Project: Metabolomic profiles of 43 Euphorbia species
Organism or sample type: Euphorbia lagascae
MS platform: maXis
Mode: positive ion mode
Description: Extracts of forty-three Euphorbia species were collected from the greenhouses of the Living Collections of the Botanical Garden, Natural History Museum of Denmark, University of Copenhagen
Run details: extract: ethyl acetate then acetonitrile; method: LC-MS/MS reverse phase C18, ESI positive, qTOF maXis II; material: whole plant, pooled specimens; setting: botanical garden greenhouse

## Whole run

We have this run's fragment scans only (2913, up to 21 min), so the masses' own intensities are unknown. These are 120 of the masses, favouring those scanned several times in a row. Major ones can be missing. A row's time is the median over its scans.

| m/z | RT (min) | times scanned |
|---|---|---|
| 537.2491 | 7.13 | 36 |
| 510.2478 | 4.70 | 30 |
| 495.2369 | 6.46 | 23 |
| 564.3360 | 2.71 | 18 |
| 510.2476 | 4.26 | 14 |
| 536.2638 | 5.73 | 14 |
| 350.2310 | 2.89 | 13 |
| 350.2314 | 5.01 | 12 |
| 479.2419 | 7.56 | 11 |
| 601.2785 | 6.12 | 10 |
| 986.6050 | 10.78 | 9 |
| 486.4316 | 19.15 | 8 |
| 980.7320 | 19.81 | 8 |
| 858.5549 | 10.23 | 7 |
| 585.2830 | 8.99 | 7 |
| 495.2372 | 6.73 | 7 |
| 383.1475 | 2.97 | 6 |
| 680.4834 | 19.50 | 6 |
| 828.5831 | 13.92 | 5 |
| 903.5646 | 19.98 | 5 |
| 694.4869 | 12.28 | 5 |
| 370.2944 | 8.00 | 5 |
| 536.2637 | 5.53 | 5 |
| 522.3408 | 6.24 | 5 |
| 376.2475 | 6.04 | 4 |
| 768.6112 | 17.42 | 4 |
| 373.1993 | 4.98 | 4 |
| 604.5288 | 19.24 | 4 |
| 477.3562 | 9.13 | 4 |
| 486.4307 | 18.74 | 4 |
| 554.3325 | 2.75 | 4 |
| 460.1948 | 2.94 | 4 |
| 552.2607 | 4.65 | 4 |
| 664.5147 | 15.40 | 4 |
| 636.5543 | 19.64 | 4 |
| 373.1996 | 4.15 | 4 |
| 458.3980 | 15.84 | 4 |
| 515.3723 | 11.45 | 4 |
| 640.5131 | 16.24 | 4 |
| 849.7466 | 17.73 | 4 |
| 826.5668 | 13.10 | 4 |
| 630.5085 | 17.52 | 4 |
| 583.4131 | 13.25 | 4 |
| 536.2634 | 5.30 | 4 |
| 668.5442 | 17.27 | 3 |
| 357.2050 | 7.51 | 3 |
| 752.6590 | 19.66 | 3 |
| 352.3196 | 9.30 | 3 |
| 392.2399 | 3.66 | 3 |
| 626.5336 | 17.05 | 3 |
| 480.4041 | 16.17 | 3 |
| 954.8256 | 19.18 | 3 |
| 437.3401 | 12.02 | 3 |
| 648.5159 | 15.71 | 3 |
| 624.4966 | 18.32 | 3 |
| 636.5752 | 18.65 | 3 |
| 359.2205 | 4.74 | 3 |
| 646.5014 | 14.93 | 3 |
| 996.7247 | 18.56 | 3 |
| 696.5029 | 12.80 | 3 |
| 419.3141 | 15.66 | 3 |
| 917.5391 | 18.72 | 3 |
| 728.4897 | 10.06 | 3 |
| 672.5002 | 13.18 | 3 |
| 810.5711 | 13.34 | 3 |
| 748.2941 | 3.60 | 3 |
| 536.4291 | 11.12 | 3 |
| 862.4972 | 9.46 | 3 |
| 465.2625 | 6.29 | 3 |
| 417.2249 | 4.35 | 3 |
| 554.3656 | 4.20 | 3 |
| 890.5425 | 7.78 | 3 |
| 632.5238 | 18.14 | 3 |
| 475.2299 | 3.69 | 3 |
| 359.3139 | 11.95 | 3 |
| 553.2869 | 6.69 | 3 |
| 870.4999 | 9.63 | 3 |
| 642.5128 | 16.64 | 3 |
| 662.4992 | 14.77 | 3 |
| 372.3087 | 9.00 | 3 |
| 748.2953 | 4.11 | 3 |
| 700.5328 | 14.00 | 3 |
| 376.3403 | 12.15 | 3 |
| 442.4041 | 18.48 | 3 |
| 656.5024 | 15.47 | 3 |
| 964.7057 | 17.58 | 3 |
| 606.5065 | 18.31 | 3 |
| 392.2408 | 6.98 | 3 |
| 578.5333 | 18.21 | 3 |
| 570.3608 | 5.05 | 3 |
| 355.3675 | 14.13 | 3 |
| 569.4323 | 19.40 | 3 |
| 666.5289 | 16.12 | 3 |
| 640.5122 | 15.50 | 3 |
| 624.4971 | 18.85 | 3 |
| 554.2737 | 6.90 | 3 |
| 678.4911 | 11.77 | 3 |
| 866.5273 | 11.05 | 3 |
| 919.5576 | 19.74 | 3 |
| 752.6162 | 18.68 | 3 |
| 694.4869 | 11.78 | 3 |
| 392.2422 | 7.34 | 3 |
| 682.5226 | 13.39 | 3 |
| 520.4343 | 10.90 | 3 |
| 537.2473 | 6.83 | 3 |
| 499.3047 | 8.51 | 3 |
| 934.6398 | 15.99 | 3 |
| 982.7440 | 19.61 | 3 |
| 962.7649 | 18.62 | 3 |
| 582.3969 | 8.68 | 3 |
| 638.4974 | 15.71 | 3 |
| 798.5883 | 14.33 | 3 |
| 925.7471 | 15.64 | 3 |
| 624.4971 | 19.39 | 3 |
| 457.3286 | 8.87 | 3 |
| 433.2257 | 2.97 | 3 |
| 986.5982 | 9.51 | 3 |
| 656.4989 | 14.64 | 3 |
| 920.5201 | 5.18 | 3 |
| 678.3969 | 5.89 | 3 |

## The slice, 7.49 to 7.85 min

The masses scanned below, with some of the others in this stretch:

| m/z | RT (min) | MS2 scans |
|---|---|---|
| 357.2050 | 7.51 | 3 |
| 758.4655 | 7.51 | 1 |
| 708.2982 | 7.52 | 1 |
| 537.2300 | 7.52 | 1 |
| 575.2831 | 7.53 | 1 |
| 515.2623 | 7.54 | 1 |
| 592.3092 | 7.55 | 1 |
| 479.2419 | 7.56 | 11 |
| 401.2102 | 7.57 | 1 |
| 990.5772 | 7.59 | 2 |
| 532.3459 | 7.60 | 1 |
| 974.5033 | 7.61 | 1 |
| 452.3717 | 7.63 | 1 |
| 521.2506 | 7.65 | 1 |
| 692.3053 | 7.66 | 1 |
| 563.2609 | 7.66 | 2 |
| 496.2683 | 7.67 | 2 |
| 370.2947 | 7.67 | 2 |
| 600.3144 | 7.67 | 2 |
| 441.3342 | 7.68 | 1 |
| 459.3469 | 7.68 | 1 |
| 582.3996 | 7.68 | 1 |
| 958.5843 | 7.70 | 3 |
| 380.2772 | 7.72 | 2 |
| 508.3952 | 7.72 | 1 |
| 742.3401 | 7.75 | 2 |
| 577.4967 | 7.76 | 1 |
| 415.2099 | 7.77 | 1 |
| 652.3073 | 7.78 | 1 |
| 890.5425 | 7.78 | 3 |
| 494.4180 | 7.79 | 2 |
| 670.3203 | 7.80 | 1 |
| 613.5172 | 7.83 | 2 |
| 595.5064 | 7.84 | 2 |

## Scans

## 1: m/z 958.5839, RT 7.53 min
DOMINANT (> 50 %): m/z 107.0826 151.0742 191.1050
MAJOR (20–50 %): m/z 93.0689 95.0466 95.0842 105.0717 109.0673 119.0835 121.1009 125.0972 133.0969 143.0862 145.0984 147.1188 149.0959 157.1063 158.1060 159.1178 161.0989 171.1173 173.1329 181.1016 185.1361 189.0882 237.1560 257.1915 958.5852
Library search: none. No confident formula. Low-mass fragments fit 157.1063 C6H13N4O+, 95.0842 C7H11+, 93.0689 C7H9+.

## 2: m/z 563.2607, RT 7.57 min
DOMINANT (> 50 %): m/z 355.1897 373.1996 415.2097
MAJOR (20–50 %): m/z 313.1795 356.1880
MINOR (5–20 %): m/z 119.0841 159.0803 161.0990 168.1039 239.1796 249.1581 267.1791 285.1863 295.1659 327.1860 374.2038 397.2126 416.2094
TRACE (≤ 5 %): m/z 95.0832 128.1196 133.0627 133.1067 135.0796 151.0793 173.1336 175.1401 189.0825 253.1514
Best ion formula, uncertain: C33H39O8+. A better scan would help confirm this.
Fragment ions:
m/z 119.0841 C9H11+
m/z 135.0796 C9H11O+
m/z 267.1791 C12H27O6+
m/z 295.1659 C20H23O2+
m/z 355.1897 C22H27O4+
m/z 373.1996 C22H29O5+
m/z 397.2126 C28H29O2+
m/z 415.2097 C24H31O6+

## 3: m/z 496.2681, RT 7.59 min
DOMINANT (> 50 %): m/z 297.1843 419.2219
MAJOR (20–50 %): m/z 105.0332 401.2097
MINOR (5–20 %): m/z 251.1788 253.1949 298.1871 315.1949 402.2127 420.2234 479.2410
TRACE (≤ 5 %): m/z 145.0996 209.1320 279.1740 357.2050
C29H38NO6+; most likely C29H34O6 as [M+NH4]+. No structure assigned.

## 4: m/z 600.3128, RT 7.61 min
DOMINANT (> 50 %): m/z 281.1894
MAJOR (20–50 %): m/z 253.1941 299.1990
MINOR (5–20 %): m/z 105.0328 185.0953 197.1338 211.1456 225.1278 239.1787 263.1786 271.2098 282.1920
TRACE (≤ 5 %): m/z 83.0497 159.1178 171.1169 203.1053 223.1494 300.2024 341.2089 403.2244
C33H46NO9+; most likely C33H42O9 as [M+NH4]+. No structure assigned.
Fragment ions:
m/z 105.0328 C7H5O+
m/z 185.0953 C13H13O+
m/z 211.1456 C16H19+
m/z 239.1787 C18H23+
m/z 253.1941 C19H25+
m/z 263.1786 C20H23+
m/z 281.1894 C20H25O+
m/z 299.1990 C20H27O2+
m/z 341.2089 C22H29O3+

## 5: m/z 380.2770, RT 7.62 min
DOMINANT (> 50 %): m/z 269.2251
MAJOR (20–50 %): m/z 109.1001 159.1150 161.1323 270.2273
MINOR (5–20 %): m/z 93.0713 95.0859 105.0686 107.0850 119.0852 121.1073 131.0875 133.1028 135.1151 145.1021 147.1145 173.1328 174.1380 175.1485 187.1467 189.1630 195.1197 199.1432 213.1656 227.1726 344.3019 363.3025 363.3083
C22H38NO4+; most likely C22H34O4 as [M+NH4]+. No structure assigned.
Fragment ions:
m/z 105.0686 C8H9+
m/z 107.0850 C8H11+
m/z 109.1001 C8H13+
m/z 119.0852 C9H11+
m/z 159.1150 C12H15+
m/z 187.1467 C14H19+
m/z 189.1630 C14H21+
m/z 269.2251 C20H29+

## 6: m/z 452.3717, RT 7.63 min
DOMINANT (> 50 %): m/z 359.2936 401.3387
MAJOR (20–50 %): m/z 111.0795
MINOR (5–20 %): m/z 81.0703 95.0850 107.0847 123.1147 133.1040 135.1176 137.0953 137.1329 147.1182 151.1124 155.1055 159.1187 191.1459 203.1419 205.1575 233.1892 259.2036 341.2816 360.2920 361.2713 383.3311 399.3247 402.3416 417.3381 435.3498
Best ion formula, uncertain: C27H50NO4+.

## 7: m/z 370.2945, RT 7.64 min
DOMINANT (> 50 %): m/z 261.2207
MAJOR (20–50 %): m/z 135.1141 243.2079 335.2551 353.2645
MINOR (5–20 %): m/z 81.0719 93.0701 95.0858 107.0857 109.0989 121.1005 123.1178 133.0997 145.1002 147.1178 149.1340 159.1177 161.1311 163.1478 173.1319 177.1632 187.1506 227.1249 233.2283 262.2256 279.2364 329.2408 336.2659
Composition C21H40NO4+; not identified further.
Fragment ions:
m/z 93.0701 C7H9+
m/z 95.0858 C7H11+
m/z 107.0857 C8H11+
m/z 145.1002 C11H13+
m/z 163.1478 C12H19+
m/z 173.1319 C13H17+
m/z 177.1632 C13H21+
m/z 227.1249 C12H19O4+
m/z 243.2079 C18H27+
m/z 261.2207 C18H29O+
m/z 335.2551 C21H35O3+ (H2O + NH3 lost)
m/z 353.2645 C21H37O4+ (NH3 lost)

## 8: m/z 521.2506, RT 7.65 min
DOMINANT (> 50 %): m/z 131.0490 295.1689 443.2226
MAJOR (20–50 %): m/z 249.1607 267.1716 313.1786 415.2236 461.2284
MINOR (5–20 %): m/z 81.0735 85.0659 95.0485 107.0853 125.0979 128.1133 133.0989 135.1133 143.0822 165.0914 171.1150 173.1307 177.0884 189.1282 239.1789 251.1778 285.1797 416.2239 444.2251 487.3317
Best ion formula, uncertain: C31H37O7+.
Fragment ions:
m/z 95.0485 C6H7O+
m/z 107.0853 C8H11+
m/z 131.0490 C9H7O+
m/z 171.1150 C13H15+
m/z 173.1307 C13H17+
m/z 239.1789 C18H23+
m/z 249.1607 C19H21+
m/z 251.1778 C19H23+
m/z 267.1716 C19H23O+
m/z 313.1786 C20H25O3+
m/z 415.2236 C28H31O3+
m/z 461.2284 C29H33O5+ (C2H4O2 lost)

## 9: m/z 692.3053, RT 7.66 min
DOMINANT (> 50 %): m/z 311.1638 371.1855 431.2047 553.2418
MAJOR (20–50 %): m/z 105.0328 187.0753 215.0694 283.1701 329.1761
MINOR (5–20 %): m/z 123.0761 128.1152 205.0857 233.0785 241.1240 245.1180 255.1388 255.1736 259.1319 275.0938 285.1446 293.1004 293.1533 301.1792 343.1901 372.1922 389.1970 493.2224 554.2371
Composition C38H46NO11+; not identified further.
Fragment ions:
m/z 105.0328 C7H5O+
m/z 215.0694 C13H11O3+
m/z 233.0785 C13H13O4+
m/z 255.1736 C18H23O+
m/z 259.1319 C16H19O3+
m/z 275.0938 C8H19O10+
m/z 293.1004 C15H17O6+
m/z 301.1792 C19H25O3+
m/z 311.1638 C23H21N+•
m/z 329.1761 C23H23NO+•
m/z 343.1901 C24H25NO+•
m/z 371.1855 C25H25NO2+•
m/z 372.1922 C25H26NO2+
m/z 389.1970 C15H33O11+
m/z 431.2047 C24H31O7+
m/z 554.2371 C30H36NO9+

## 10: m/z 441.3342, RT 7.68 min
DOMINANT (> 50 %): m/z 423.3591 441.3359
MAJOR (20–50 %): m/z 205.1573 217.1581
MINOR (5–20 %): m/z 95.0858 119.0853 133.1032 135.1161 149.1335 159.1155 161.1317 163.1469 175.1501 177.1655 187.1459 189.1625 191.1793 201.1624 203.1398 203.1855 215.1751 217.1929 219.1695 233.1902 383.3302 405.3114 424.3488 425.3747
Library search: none. No confident formula. Precursor loses 2 H2O to 405.3114. Low-mass fragments fit 163.1469 C12H19+, 159.1155 C12H15+, 119.0853 C9H11+.

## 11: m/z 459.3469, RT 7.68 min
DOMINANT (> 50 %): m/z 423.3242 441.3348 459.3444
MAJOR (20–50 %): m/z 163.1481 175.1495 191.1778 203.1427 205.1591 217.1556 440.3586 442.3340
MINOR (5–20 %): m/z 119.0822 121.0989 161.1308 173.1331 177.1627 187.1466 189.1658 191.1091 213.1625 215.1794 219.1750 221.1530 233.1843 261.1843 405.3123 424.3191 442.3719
Best ion formula, uncertain: C29H47O4+.

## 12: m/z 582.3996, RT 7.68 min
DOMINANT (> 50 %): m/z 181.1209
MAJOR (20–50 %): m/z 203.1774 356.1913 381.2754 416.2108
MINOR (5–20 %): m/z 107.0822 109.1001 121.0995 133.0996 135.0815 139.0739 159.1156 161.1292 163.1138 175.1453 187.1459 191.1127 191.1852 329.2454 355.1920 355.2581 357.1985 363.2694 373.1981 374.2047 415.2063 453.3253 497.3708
Best ion formula, uncertain: C32H56NO8+.
Fragment ions:
m/z 109.1001 C8H13+
m/z 139.0739 C8H11O2+
m/z 159.1156 C12H15+
m/z 181.1209 C11H17O2+
m/z 187.1459 C14H19+
m/z 203.1774 C15H23+
m/z 329.2454 C22H33O2+
m/z 363.2694 C19H39O6+

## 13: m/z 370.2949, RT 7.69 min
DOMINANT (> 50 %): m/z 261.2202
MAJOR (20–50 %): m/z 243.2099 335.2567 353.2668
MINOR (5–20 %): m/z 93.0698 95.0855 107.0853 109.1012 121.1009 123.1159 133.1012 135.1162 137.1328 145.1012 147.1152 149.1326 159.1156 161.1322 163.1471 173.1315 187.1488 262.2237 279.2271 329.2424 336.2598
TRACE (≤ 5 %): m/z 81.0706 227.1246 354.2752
C21H40NO4+; most likely C21H36O4 as [M+NH4]+. No structure assigned.
Fragment ions:
m/z 93.0698 C7H9+
m/z 95.0855 C7H11+
m/z 107.0853 C8H11+
m/z 109.1012 C8H13+
m/z 123.1159 C9H15+
m/z 159.1156 C12H15+
m/z 163.1471 C12H19+
m/z 173.1315 C13H17+
m/z 243.2099 C18H27+
m/z 261.2202 C18H29O+
m/z 335.2567 C21H35O3+ (H2O + NH3 lost)
m/z 353.2668 C21H37O4+ (NH3 lost)

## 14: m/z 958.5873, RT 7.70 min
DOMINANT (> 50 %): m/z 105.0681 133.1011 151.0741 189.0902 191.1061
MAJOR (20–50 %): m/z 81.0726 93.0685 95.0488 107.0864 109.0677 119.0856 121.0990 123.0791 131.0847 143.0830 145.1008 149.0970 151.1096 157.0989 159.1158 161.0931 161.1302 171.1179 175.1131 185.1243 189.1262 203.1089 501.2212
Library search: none. No confident formula. Low-mass fragments fit 159.1158 C12H15+, 145.1008 C11H13+, 131.0847 C10H11+, 95.0488 C6H7O+, 93.0685 C7H9+.

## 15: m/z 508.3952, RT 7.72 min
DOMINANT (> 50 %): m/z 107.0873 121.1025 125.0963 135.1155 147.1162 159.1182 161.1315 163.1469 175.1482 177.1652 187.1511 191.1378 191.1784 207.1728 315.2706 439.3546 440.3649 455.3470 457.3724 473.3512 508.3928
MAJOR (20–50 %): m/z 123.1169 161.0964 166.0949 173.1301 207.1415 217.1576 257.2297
Best ion formula, uncertain: C30H54NO5+. A better scan would help confirm this.

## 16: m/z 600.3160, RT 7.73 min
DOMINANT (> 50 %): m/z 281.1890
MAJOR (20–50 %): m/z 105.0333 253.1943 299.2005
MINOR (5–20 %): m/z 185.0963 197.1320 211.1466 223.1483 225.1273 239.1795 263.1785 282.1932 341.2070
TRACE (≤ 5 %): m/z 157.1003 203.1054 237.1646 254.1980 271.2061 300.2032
C33H46NO9+; most likely C33H42O9 as [M+NH4]+. No structure assigned.
Fragment ions:
m/z 105.0333 C7H5O+
m/z 197.1320 C15H17+
m/z 203.1054 C13H15O2+
m/z 211.1466 C16H19+
m/z 253.1943 C19H25+
m/z 263.1785 C20H23+
m/z 281.1890 C20H25O+
m/z 341.2070 C22H29O3+

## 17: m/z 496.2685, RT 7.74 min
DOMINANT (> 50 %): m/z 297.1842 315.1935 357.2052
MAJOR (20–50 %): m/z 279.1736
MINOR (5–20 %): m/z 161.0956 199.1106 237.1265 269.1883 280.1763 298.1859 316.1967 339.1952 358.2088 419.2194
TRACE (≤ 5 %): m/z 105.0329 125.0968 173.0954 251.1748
Composition C29H38NO6+; not identified further.
Fragment ions:
m/z 105.0329 C7H5O+
m/z 161.0956 C11H13O+
m/z 199.1106 C14H15O+
m/z 237.1265 C17H17O+
m/z 269.1883 C19H25O+
m/z 279.1736 C20H23O+
m/z 297.1842 C20H25O2+
m/z 315.1935 C20H27O3+
m/z 419.2194 C27H31O4+ (C2H7NO2 lost)

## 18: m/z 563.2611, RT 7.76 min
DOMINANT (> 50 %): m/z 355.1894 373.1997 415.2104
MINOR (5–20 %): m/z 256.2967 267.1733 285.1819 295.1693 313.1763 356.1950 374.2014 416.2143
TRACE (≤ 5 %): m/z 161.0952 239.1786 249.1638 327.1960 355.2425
Composition C33H39O8+; not identified further. A better scan would help confirm this.
Fragment ions:
m/z 239.1786 C18H23+
m/z 267.1733 C19H23O+
m/z 285.1819 C19H25O2+
m/z 313.1763 C20H25O3+
m/z 355.1894 C22H27O4+
m/z 373.1997 C22H29O5+
m/z 415.2104 C24H31O6+

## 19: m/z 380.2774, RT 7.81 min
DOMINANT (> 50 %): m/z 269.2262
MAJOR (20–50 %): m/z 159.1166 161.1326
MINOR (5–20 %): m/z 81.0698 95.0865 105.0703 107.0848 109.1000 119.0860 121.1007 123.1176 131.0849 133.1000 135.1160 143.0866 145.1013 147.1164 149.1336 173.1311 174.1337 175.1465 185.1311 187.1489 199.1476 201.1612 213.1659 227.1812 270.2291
C22H38NO4+; most likely C22H34O4 as [M+NH4]+. No structure assigned.

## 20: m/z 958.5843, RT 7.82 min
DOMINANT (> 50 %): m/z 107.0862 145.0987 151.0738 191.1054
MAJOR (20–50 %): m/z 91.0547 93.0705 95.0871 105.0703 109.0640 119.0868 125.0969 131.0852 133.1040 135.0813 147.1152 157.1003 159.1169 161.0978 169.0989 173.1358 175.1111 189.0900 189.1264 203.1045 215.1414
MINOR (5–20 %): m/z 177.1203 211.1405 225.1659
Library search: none. No confident formula. Low-mass fragments fit 157.1003 C12H13+, 131.0852 C10H11+.

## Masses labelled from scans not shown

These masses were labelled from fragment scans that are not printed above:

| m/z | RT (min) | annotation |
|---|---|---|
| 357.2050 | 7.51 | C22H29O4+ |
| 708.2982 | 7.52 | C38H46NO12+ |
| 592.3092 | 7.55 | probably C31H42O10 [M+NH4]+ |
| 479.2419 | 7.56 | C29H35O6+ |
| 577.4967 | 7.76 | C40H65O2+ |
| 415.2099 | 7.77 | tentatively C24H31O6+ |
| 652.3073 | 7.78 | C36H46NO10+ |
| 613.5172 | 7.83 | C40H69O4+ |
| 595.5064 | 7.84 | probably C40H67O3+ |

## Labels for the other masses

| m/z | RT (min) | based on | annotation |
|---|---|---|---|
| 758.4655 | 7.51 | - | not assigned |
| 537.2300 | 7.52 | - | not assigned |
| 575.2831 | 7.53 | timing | probably [M+H]+ of the molecule that gives 592.3092 (C31H42O10) |
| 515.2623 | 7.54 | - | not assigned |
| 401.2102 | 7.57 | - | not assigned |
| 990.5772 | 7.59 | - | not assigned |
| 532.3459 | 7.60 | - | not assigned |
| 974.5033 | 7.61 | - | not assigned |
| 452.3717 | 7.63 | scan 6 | tentatively C27H50NO4+ |
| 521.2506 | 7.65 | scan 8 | tentatively C31H37O7+ |
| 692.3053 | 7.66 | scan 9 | C38H46NO11+ |
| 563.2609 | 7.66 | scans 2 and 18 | tentatively C33H39O8+ |
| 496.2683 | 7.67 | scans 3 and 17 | probably C29H34O6 [M+NH4]+ |
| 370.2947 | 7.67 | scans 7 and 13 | probably C21H36O4 [M+NH4]+ |
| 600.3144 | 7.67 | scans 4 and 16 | probably C33H42O9 [M+NH4]+ |
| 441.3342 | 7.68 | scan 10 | not assigned |
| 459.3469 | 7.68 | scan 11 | tentatively C29H47O4+ |
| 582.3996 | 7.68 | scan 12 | tentatively C32H56NO8+ |
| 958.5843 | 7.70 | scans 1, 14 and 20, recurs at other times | not assigned (perhaps background, or a peak's tail) |
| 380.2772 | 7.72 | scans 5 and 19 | probably C22H34O4 [M+NH4]+ |
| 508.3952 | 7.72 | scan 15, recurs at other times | tentatively C30H54NO5+ (perhaps background, or a peak's tail) |
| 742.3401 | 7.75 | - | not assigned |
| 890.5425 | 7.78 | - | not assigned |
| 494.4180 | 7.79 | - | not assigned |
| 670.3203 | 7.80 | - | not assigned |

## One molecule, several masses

- At 7.55 min, 2 masses probably come from one molecule, C31H42O10: 592.3092 [M+NH4]+ and 575.2831 [M+H]+.